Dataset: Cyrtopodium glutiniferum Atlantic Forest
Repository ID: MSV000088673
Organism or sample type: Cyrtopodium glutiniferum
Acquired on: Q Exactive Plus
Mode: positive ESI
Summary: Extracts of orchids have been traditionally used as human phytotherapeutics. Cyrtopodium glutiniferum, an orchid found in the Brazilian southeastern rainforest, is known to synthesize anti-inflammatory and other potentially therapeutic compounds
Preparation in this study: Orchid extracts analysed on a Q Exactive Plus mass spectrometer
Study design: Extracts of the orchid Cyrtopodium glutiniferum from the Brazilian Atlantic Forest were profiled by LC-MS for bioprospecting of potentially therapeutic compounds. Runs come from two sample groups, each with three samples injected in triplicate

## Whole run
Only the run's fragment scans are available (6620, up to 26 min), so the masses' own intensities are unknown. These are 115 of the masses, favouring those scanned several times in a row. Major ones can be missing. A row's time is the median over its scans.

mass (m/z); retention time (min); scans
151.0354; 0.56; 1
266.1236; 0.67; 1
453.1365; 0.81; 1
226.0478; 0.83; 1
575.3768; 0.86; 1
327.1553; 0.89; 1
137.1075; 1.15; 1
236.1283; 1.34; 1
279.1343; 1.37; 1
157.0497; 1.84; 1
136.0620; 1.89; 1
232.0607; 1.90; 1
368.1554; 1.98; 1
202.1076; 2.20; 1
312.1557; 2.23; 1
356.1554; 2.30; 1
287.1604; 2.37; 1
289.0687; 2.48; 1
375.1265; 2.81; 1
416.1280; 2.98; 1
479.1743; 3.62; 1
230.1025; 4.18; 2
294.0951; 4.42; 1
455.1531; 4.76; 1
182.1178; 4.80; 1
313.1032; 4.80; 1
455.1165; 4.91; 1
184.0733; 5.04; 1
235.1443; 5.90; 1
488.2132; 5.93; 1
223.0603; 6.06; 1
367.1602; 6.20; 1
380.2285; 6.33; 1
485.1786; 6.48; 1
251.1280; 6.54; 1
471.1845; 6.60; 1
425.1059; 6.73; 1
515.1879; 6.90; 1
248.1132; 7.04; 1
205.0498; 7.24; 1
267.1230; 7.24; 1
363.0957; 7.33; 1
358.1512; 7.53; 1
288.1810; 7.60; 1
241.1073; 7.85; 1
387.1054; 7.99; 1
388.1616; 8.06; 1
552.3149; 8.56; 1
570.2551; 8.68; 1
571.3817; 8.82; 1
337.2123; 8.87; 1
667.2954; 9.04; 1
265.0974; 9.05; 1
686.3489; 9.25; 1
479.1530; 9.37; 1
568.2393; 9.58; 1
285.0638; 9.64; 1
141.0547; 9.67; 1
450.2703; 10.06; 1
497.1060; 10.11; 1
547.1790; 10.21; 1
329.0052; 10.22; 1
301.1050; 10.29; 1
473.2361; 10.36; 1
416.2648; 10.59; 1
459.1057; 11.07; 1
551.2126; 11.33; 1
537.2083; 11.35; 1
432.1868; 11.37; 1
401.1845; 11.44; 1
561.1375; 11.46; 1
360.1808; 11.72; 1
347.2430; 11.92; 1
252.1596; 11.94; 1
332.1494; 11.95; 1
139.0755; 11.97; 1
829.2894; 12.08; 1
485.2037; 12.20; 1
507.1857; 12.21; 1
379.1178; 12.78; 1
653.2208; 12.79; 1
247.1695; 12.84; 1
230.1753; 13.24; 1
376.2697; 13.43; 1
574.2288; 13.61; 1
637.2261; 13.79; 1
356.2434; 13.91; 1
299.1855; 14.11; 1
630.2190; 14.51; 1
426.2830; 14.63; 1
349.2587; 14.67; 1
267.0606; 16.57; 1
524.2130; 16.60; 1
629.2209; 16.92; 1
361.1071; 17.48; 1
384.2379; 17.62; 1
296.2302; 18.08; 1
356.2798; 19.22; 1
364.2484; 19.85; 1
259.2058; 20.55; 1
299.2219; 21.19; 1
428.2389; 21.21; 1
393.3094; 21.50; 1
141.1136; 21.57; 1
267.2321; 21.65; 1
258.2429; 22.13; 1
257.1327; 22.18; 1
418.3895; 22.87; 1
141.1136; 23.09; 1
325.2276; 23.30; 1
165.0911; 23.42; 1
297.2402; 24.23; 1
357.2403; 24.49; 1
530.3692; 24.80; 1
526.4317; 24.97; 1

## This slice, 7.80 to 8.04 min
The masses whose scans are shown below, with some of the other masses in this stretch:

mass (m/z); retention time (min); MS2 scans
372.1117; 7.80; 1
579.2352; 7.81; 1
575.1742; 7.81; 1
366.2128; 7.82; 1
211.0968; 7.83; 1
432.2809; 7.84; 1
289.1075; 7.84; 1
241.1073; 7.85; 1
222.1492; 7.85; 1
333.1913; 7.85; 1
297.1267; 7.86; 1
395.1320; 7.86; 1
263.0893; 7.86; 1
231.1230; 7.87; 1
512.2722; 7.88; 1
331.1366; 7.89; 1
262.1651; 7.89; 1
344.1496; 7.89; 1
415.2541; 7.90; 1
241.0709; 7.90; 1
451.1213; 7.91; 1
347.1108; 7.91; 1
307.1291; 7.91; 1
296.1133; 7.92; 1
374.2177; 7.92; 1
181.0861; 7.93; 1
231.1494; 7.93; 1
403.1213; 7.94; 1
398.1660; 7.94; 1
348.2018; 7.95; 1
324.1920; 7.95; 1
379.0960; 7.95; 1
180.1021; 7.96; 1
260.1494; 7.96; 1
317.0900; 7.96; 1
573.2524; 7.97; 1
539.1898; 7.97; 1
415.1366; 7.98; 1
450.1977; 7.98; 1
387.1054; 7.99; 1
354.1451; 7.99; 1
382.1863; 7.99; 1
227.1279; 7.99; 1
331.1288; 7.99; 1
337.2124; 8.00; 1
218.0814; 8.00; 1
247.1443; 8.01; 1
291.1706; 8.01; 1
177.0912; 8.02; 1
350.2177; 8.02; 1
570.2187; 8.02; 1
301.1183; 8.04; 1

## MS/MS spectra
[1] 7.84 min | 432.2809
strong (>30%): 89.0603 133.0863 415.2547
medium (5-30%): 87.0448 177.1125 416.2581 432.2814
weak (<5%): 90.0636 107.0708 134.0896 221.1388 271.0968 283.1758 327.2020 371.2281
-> [M+NH4]+ of C18H38O10, probably Nonaethylene glycol, OCCOCCOCCOCCOCCOCCOCCOCCOCCO. (p = 0.86).
Possible structures for C18H38O10 [M+NH4]+ (probability):
  Nonaethylene glycol, OCCOCCOCCOCCOCCOCCOCCOCCOCCO 0.86
  not listed 0.14
Fragment ions:
  m/z 432.2814 C18H42NO10+ (precursor)
  m/z 415.2547 C18H39O10+
  m/z 177.1125 C8H17O4+ (*CCOCCOCCOCCO)
  m/z 133.0863 C6H13O3+ (*CCOCCOCCO)
  m/z 107.0708 C4H11O3+ (*OCCOCCO)
  m/z 89.0603 C4H9O2+ (*CCOCCO)
  m/z 87.0448 C4H7O2+

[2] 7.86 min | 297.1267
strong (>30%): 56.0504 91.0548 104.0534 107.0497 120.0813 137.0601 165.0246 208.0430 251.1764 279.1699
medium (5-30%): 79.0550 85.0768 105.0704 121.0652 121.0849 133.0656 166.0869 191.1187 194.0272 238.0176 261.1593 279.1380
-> Tentatively H-Met-Phe-OH, CSCCC(N)C(=O)NC(Cc1ccccc1)C(=O)O or a related isomer (C14H20N2O3S, [M+H]+). This scan alone may not settle the call. (p = 0.54).
Fragment ions:
  m/z 208.0430 C10H10NO2S+
  m/z 194.0272 C9H8NO2S+
  m/z 191.1187 C11H15N2O+
  m/z 166.0869 C9H12NO2+
  m/z 165.0246 C8H7NOS+•
  m/z 137.0601 C8H9O2+
  m/z 133.0656 C9H9O+
  m/z 121.0652 C8H9O+
  m/z 120.0813 C8H10N+
  m/z 107.0497 C7H7O+
  m/z 105.0704 C8H9+
  m/z 104.0534 C4H10NS+
  m/z 91.0548 C7H7+
  m/z 85.0768 C4H9N2+
  m/z 79.0550 C6H7+
  m/z 56.0504 C3H6N+

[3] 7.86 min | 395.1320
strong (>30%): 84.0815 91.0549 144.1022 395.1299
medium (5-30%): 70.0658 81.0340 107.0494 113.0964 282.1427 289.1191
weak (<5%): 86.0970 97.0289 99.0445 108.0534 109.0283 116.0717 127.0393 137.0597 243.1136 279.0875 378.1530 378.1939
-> Fragments with one fitting formula: 144.1022 C7H14NO2+, 113.0964 C7H13O+, 107.0494 C7H7O+, 91.0549 C7H7+, 86.0970 C5H12N+, 84.0815 C5H10N+, 81.0340 C5H5O+, 70.0658 C4H8N+. Often a marker: 91.0549 (benzyl or tropylium), 84.0815 (lysine or pipecolate immonium); isomers are possible.

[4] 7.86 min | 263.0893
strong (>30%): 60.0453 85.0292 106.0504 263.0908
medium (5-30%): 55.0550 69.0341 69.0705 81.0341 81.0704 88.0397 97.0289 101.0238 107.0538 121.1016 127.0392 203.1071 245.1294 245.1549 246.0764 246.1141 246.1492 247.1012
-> Composition C12H16NaO5+; not identified further. This ion alone may not settle the call.

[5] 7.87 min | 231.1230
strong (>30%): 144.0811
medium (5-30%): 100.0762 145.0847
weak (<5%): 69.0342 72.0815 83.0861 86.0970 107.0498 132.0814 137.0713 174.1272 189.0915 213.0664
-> Tentative composition C11H19O5+. This spectrum alone may not be enough to confirm it. Much of the strong signal is not assigned to this ion.

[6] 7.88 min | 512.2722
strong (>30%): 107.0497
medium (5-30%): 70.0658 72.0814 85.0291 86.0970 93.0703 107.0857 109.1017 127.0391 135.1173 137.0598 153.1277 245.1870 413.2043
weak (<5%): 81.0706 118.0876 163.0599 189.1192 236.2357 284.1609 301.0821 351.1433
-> Fragments with one fitting formula: 153.1277 C10H17O+, 135.1173 C10H15+, 127.0391 C6H7O3+, 109.1017 C8H13+, 107.0857 C8H11+, 107.0497 C7H7O+, 93.0703 C7H9+, 86.0970 C5H12N+, 85.0291 C4H5O2+, 72.0814 C4H10N+, 70.0658 C4H8N+. Often a marker: 86.0970 (leucine or isoleucine immonium); isomers are possible.

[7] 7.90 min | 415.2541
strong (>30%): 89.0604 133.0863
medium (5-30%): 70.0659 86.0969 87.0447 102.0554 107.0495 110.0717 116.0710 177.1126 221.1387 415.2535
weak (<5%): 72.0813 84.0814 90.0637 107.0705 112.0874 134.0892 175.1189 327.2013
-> Comes out with scan 1, and together they fit one molecule, C18H38O10, as [M+NH4]+ there and [M+H]+ here. From this scan alone: Fragments with one fitting formula: 133.0863 C6H13O3+, 116.0710 C5H10NO2+, 110.0717 C5H8N3+, 107.0495 C7H7O+, 102.0554 C4H8NO2+, 89.0604 C4H9O2+, 87.0447 C4H7O2+, 86.0969 C5H12N+, 70.0659 C4H8N+. Often a marker: 133.0863 (polyethylene glycol unit), 89.0604 (polyethylene glycol unit); isomers are possible.

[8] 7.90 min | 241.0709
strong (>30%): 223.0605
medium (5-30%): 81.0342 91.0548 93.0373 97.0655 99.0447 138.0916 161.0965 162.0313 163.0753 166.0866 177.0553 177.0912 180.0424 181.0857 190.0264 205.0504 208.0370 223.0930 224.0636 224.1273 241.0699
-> Likely formula C11H12O6 ([M+H]+, ion C11H13O6+). (p = 0.98).
Fragment ions:
  m/z 241.0699 C11H13O6+ (precursor)
  m/z 223.0605 C11H11O5+
  m/z 208.0370 C10H8O5+•
  m/z 205.0504 C11H9O4+
  m/z 190.0264 C10H6O4+•
  m/z 180.0424 C9H8O4+•
  m/z 177.0553 C10H9O3+
  m/z 163.0753 C10H11O2+
  m/z 162.0313 C9H6O3+•
  m/z 99.0447 C5H7O2+
  m/z 97.0655 C6H9O+
  m/z 91.0548 C7H7+
  m/z 81.0342 C5H5O+

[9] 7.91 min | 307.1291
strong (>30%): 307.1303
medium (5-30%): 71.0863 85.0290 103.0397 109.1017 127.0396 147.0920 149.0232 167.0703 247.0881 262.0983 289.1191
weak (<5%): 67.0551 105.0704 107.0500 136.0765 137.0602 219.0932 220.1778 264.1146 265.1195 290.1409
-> Tentative composition C15H19N2O5+. (p = 0.60).
Fragment ions:
  m/z 307.1303 C15H19N2O5+ (precursor)
  m/z 289.1191 C15H17N2O4+
  m/z 167.0703 C9H11O3+
  m/z 149.0232 C8H5O3+
  m/z 147.0920 C9H11N2+
  m/z 137.0602 C8H9O2+
  m/z 136.0765 C8H10NO+
  m/z 127.0396 C6H7O3+
  m/z 109.1017 C8H13+
  m/z 107.0500 C7H7O+
  m/z 105.0704 C8H9+
  m/z 103.0397 C4H7O3+
  m/z 85.0290 C4H5O2+
  m/z 71.0863 C5H11+
  m/z 67.0551 C5H7+

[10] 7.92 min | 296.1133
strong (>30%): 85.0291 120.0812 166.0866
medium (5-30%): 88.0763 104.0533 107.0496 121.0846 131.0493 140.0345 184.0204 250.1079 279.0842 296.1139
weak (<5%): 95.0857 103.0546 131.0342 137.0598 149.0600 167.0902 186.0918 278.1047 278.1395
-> Likely formula C14H17NO6 ([M+H]+, ion C14H18NO6+). (p = 0.97).
Fragment ions:
  m/z 296.1139 C14H18NO6+ (precursor)
  m/z 250.1079 C13H16NO4+
  m/z 166.0866 C9H12NO2+
  m/z 140.0345 C6H6NO3+
  m/z 131.0493 C9H7O+
  m/z 120.0812 C8H10N+
  m/z 107.0496 C7H7O+
  m/z 103.0546 C8H7+
  m/z 88.0763 C4H10NO+
  m/z 85.0291 C4H5O2+

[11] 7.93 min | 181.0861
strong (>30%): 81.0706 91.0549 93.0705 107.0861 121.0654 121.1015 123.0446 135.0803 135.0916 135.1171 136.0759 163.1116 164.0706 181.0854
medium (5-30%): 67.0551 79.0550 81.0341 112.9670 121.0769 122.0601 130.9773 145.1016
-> Composition C10H13O3+; not identified further. (p = 0.99).
Fragment ions:
  m/z 181.0854 C10H13O3+ (precursor)
  m/z 135.0803 C9H11O+
  m/z 123.0446 C7H7O2+
  m/z 121.0654 C8H9O+
  m/z 107.0861 C8H11+
  m/z 93.0705 C7H9+
  m/z 91.0549 C7H7+
  m/z 81.0706 C6H9+
  m/z 81.0341 C5H5O+
  m/z 79.0550 C6H7+
  m/z 67.0551 C5H7+

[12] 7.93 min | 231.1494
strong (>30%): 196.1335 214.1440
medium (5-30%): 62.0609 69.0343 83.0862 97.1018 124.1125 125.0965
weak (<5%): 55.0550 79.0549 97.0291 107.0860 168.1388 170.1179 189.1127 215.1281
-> Tentative composition C14H19N2O+. This ion alone may not settle the call. Much of the strong signal is not assigned to this ion.

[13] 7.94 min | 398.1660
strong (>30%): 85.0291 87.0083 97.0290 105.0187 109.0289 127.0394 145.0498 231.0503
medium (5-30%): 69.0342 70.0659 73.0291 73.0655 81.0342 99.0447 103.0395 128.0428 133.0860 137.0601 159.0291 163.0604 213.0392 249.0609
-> Likely formula C15H24O11 ([M+NH4]+, ion C15H28NO11+). (p = 0.97).
Fragment ions:
  m/z 249.0609 C9H13O8+
  m/z 163.0604 C6H11O5+
  m/z 159.0291 C6H7O5+
  m/z 145.0498 C6H9O4+
  m/z 137.0601 C8H9O2+
  m/z 133.0860 C6H13O3+
  m/z 127.0394 C6H7O3+
  m/z 109.0289 C6H5O2+
  m/z 105.0187 C3H5O4+
  m/z 103.0395 C4H7O3+
  m/z 99.0447 C5H7O2+
  m/z 97.0290 C5H5O2+
  m/z 87.0083 C3H3O3+
  m/z 85.0291 C4H5O2+
  m/z 81.0342 C5H5O+
  m/z 73.0655 C4H9O+
  m/z 73.0291 C3H5O2+
  m/z 69.0342 C4H5O+

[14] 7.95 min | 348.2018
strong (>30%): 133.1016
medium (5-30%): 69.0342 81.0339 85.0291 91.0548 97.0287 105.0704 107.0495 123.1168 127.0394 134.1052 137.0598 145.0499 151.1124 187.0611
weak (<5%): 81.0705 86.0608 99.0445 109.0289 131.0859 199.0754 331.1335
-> Likely formula C16H26O7 ([M+NH4]+, ion C16H30NO7+). (p = 0.99).
Fragment ions:
  m/z 187.0611 C8H11O5+
  m/z 151.1124 C10H15O+
  m/z 145.0499 C6H9O4+
  m/z 137.0598 C8H9O2+
  m/z 133.1016 C10H13+
  m/z 127.0394 C6H7O3+
  m/z 123.1168 C9H15+
  m/z 107.0495 C7H7O+
  m/z 105.0704 C8H9+
  m/z 97.0287 C5H5O2+
  m/z 91.0548 C7H7+
  m/z 85.0291 C4H5O2+
  m/z 81.0339 C5H5O+
  m/z 69.0342 C4H5O+

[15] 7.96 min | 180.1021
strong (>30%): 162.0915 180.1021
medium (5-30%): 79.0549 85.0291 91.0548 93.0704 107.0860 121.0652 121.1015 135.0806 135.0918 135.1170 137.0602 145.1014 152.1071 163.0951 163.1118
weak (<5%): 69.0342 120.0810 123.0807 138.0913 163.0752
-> Composition C10H14NO2+; not identified further. (p = 0.99).
Fragment ions:
  m/z 180.1021 C10H14NO2+ (precursor)
  m/z 163.0752 C10H11O2+
  m/z 162.0915 C10H12NO+
  m/z 152.1071 C9H14NO+
  m/z 138.0913 C8H12NO+
  m/z 137.0602 C8H9O2+
  m/z 135.0806 C9H11O+
  m/z 123.0807 C8H11O+
  m/z 121.1015 C9H13+
  m/z 121.0652 C8H9O+
  m/z 120.0810 C8H10N+
  m/z 107.0860 C8H11+
  m/z 93.0704 C7H9+
  m/z 91.0548 C7H7+
  m/z 85.0291 C4H5O2+
  m/z 79.0549 C6H7+
  m/z 69.0342 C4H5O+

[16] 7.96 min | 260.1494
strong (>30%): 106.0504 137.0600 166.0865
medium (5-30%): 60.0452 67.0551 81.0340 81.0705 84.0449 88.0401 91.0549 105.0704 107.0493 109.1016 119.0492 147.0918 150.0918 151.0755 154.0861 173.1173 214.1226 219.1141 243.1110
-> Likely formula C12H21NO5 ([M+H]+, ion C12H22NO5+). (p = 1.00).
Fragment ions:
  m/z 173.1173 C9H17O3+
  m/z 166.0865 C9H12NO2+
  m/z 154.0861 C8H12NO2+
  m/z 151.0755 C9H11O2+
  m/z 150.0918 C9H12NO+
  m/z 137.0600 C8H9O2+
  m/z 119.0492 C8H7O+
  m/z 109.1016 C8H13+
  m/z 107.0493 C7H7O+
  m/z 106.0504 C3H8NO3+
  m/z 105.0704 C8H9+
  m/z 91.0549 C7H7+
  m/z 88.0401 C3H6NO2+
  m/z 84.0449 C4H6NO+
  m/z 81.0705 C6H9+
  m/z 81.0340 C5H5O+
  m/z 67.0551 C5H7+
  m/z 60.0452 C2H6NO+

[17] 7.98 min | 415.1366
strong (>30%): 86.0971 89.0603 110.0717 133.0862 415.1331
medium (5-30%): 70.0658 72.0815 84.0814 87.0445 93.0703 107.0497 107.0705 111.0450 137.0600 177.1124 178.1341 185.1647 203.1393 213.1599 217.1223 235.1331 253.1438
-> Fragments with one fitting formula: 133.0862 C6H13O3+, 111.0450 C6H7O2+, 110.0717 C5H8N3+, 107.0705 C4H11O3+, 107.0497 C7H7O+, 93.0703 C7H9+, 89.0603 C4H9O2+, 87.0445 C4H7O2+, 86.0971 C5H12N+, 84.0814 C5H10N+, 72.0815 C4H10N+, 70.0658 C4H8N+. Often a marker: 133.0862 (polyethylene glycol unit), 110.0717 (histidine immonium), 89.0603 (polyethylene glycol unit); isomers are possible. Ranked ion formulas (unconfirmed): C18H19N6O6+ 0.28.

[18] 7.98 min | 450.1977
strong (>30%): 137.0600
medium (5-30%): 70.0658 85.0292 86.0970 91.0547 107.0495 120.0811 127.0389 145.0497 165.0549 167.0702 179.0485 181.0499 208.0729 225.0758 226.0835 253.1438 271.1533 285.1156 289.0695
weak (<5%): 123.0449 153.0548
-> Fragments with one fitting formula: 120.0811 C8H10N+, 107.0495 C7H7O+, 91.0547 C7H7+, 86.0970 C5H12N+, 85.0292 C4H5O2+, 70.0658 C4H8N+.

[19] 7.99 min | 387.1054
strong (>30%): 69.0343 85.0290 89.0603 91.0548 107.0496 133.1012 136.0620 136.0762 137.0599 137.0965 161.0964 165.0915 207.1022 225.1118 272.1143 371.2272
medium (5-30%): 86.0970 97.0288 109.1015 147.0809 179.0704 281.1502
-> Fragments with one fitting formula: 161.0964 C11H13O+, 137.0965 C9H13O+, 136.0762 C8H10NO+, 136.0620 C5H6N5+, 109.1015 C8H13+, 107.0496 C7H7O+, 97.0288 C5H5O2+, 91.0548 C7H7+, 89.0603 C4H9O2+, 86.0970 C5H12N+, 85.0290 C4H5O2+. Often a marker: 136.0762 (tyrosine immonium), 136.0620 (protonated adenine), 91.0548 (benzyl or tropylium); isomers are possible.

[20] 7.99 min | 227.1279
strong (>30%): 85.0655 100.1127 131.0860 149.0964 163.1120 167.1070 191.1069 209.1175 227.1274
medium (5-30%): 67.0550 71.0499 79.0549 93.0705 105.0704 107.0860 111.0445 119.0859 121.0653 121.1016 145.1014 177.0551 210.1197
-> [M+H]+ of C12H18O4, probably 12-hydroxyjasmonic acid, O=C(O)CC1CCC(=O)C1CC=CCCO. (p = 0.86). Class: Fatty Acyls.
Possible structures for C12H18O4 [M+H]+ (probability):
  12-hydroxyjasmonic acid, O=C(O)CC1CCC(=O)C1CC=CCCO 0.86
  5-[2-(5-acetyloxolan-2-yl)ethyl]oxolan-2-one, CC(=O)C1CCC(CCC2CCC(=O)O2)O1 0.03
  not listed 0.11
Fragment ions:
  m/z 227.1274 C12H19O4+ (precursor)
  m/z 209.1175 C12H17O3+
  m/z 191.1069 C12H15O2+
  m/z 167.1070 C10H15O2+ (*C1CCC(=O)C1CC=CCCO)
  m/z 163.1120 C11H15O+
  m/z 149.0964 C10H13O+
  m/z 145.1014 C11H13+
  m/z 131.0860 C10H11+
  m/z 121.1016 C9H13+
  m/z 121.0653 C8H9O+
  m/z 119.0859 C9H11+
  m/z 111.0445 C6H7O2+
  m/z 107.0860 C8H11+
  m/z 105.0704 C8H9+
  m/z 93.0705 C7H9+
  m/z 85.0655 C5H9O+ (*CC=CCCO)
  m/z 79.0549 C6H7+
  m/z 71.0499 C4H7O+ (*C=CCCO)
  m/z 67.0550 C5H7+

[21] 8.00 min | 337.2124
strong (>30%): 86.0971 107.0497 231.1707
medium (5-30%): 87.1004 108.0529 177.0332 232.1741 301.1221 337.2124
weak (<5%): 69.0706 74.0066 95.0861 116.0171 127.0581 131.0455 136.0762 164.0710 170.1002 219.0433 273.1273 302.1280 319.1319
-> Likely formula C18H28N2O4 ([M+H]+, ion C18H29N2O4+). (p = 0.98).
Fragment ions:
  m/z 337.2124 C18H29N2O4+ (precursor)
  m/z 231.1707 C11H23N2O3+
  m/z 107.0497 C7H7O+
  m/z 95.0861 C7H11+
  m/z 86.0971 C5H12N+
  m/z 69.0706 C5H9+

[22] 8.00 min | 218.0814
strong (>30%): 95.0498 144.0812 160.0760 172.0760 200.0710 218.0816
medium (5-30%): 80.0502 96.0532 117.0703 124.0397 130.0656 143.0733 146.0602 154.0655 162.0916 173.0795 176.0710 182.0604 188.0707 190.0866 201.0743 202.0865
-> Composition C12H12NO3+; not identified further. (p = 0.99).
Fragment ions:
  m/z 218.0816 C12H12NO3+ (precursor)
  m/z 200.0710 C12H10NO2+
  m/z 190.0866 C11H12NO2+
  m/z 188.0707 C11H10NO2+
  m/z 182.0604 C12H8NO+
  m/z 176.0710 C10H10NO2+
  m/z 172.0760 C11H10NO+
  m/z 162.0916 C10H12NO+
  m/z 160.0760 C10H10NO+
  m/z 154.0655 C11H8N+
  m/z 146.0602 C9H8NO+
  m/z 144.0812 C10H10N+
  m/z 143.0733 C10H9N+•
  m/z 130.0656 C9H8N+
  m/z 124.0397 C6H6NO2+
  m/z 117.0703 C9H9+
  m/z 95.0498 C6H7O+
  m/z 80.0502 C5H6N+

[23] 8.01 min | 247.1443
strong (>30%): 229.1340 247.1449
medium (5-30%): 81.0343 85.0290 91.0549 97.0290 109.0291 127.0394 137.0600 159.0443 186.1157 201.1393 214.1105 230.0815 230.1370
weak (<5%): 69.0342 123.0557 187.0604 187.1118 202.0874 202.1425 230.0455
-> Composition C14H19N2O2+; not identified further. (p = 0.98).
Fragment ions:
  m/z 247.1449 C14H19N2O2+ (precursor)
  m/z 229.1340 C14H17N2O+
  m/z 214.1105 C13H14N2O+•
  m/z 201.1393 C13H17N2+
  m/z 187.1118 C13H15O+
  m/z 186.1157 C12H14N2+•
  m/z 159.0443 C10H7O2+
  m/z 137.0600 C8H9O2+
  m/z 123.0557 C6H7N2O+
  m/z 109.0291 C6H5O2+
  m/z 97.0290 C5H5O2+
  m/z 91.0549 C7H7+
  m/z 85.0290 C4H5O2+
  m/z 81.0343 C5H5O+

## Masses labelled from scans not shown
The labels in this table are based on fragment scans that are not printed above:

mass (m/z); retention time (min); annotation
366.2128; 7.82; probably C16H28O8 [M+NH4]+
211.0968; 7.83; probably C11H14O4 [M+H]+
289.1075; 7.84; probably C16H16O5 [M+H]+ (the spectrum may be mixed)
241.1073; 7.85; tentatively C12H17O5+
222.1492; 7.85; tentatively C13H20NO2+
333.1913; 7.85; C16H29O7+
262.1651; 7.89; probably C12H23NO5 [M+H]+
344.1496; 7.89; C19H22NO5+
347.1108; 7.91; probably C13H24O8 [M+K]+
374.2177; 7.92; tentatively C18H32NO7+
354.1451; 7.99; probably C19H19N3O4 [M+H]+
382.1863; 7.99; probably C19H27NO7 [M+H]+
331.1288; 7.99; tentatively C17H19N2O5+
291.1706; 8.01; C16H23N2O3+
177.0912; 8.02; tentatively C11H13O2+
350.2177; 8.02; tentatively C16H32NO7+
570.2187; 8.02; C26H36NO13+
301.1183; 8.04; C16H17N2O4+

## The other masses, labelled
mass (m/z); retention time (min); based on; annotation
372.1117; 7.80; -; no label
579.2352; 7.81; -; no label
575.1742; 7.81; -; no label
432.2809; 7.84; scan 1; likely Nonaethylene glycol, C18H38O10 [M+NH4]+, usually a lab contaminant
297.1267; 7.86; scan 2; tentatively H-Met-Phe-OH or an isomer, C14H20N2O3S [M+H]+
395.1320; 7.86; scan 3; no label
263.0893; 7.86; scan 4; probably C12H16NaO5+
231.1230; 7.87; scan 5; tentatively C11H19O5+ (the spectrum may be mixed)
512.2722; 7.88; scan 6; no label
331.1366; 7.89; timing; probably [M+Na]+ of the molecule that gives 347.1108 (C13H24O8)
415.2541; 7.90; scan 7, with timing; probably [M+H]+ of the molecule that gives 432.2809 (likely Nonaethylene glycol), usually a lab contaminant
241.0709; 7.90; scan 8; probably C11H12O6 [M+H]+
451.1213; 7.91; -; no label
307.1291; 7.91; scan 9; tentatively C15H19N2O5+
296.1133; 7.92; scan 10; probably C14H17NO6 [M+H]+
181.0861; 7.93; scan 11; C10H13O3+
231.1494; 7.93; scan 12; tentatively C14H19N2O+ (the spectrum may be mixed)
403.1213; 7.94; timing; probably [M+Na]+ of the molecule that gives 398.1660 (C15H24O11)
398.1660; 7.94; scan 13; probably C15H24O11 [M+NH4]+
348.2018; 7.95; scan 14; probably C16H26O7 [M+NH4]+
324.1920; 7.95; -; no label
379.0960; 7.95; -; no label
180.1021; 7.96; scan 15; C10H14NO2+
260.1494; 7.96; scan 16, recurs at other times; probably C12H21NO5 [M+H]+ (perhaps background, or a peak's tail)
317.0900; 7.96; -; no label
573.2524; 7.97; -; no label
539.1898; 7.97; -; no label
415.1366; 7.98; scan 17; no label
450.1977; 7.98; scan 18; no label
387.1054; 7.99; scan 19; no label
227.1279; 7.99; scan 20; likely 12-hydroxyjasmonic acid, C12H18O4 [M+H]+
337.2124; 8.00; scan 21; probably C18H28N2O4 [M+H]+
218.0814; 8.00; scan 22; C12H12NO3+
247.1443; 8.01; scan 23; C14H19N2O2+

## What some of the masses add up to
- At 7.84 min, 2 masses probably come from one molecule, likely Nonaethylene glycol (C18H38O10), usually a lab contaminant: 432.2809 [M+NH4]+ and 415.2541 [M+H]+.
- At 7.91 min, 2 masses probably come from one molecule, C13H24O8: 347.1108 [M+K]+ and 331.1366 [M+Na]+.
- At 7.94 min, 2 masses probably come from one molecule, C15H24O11: 398.1660 [M+NH4]+ and 403.1213 [M+Na]+.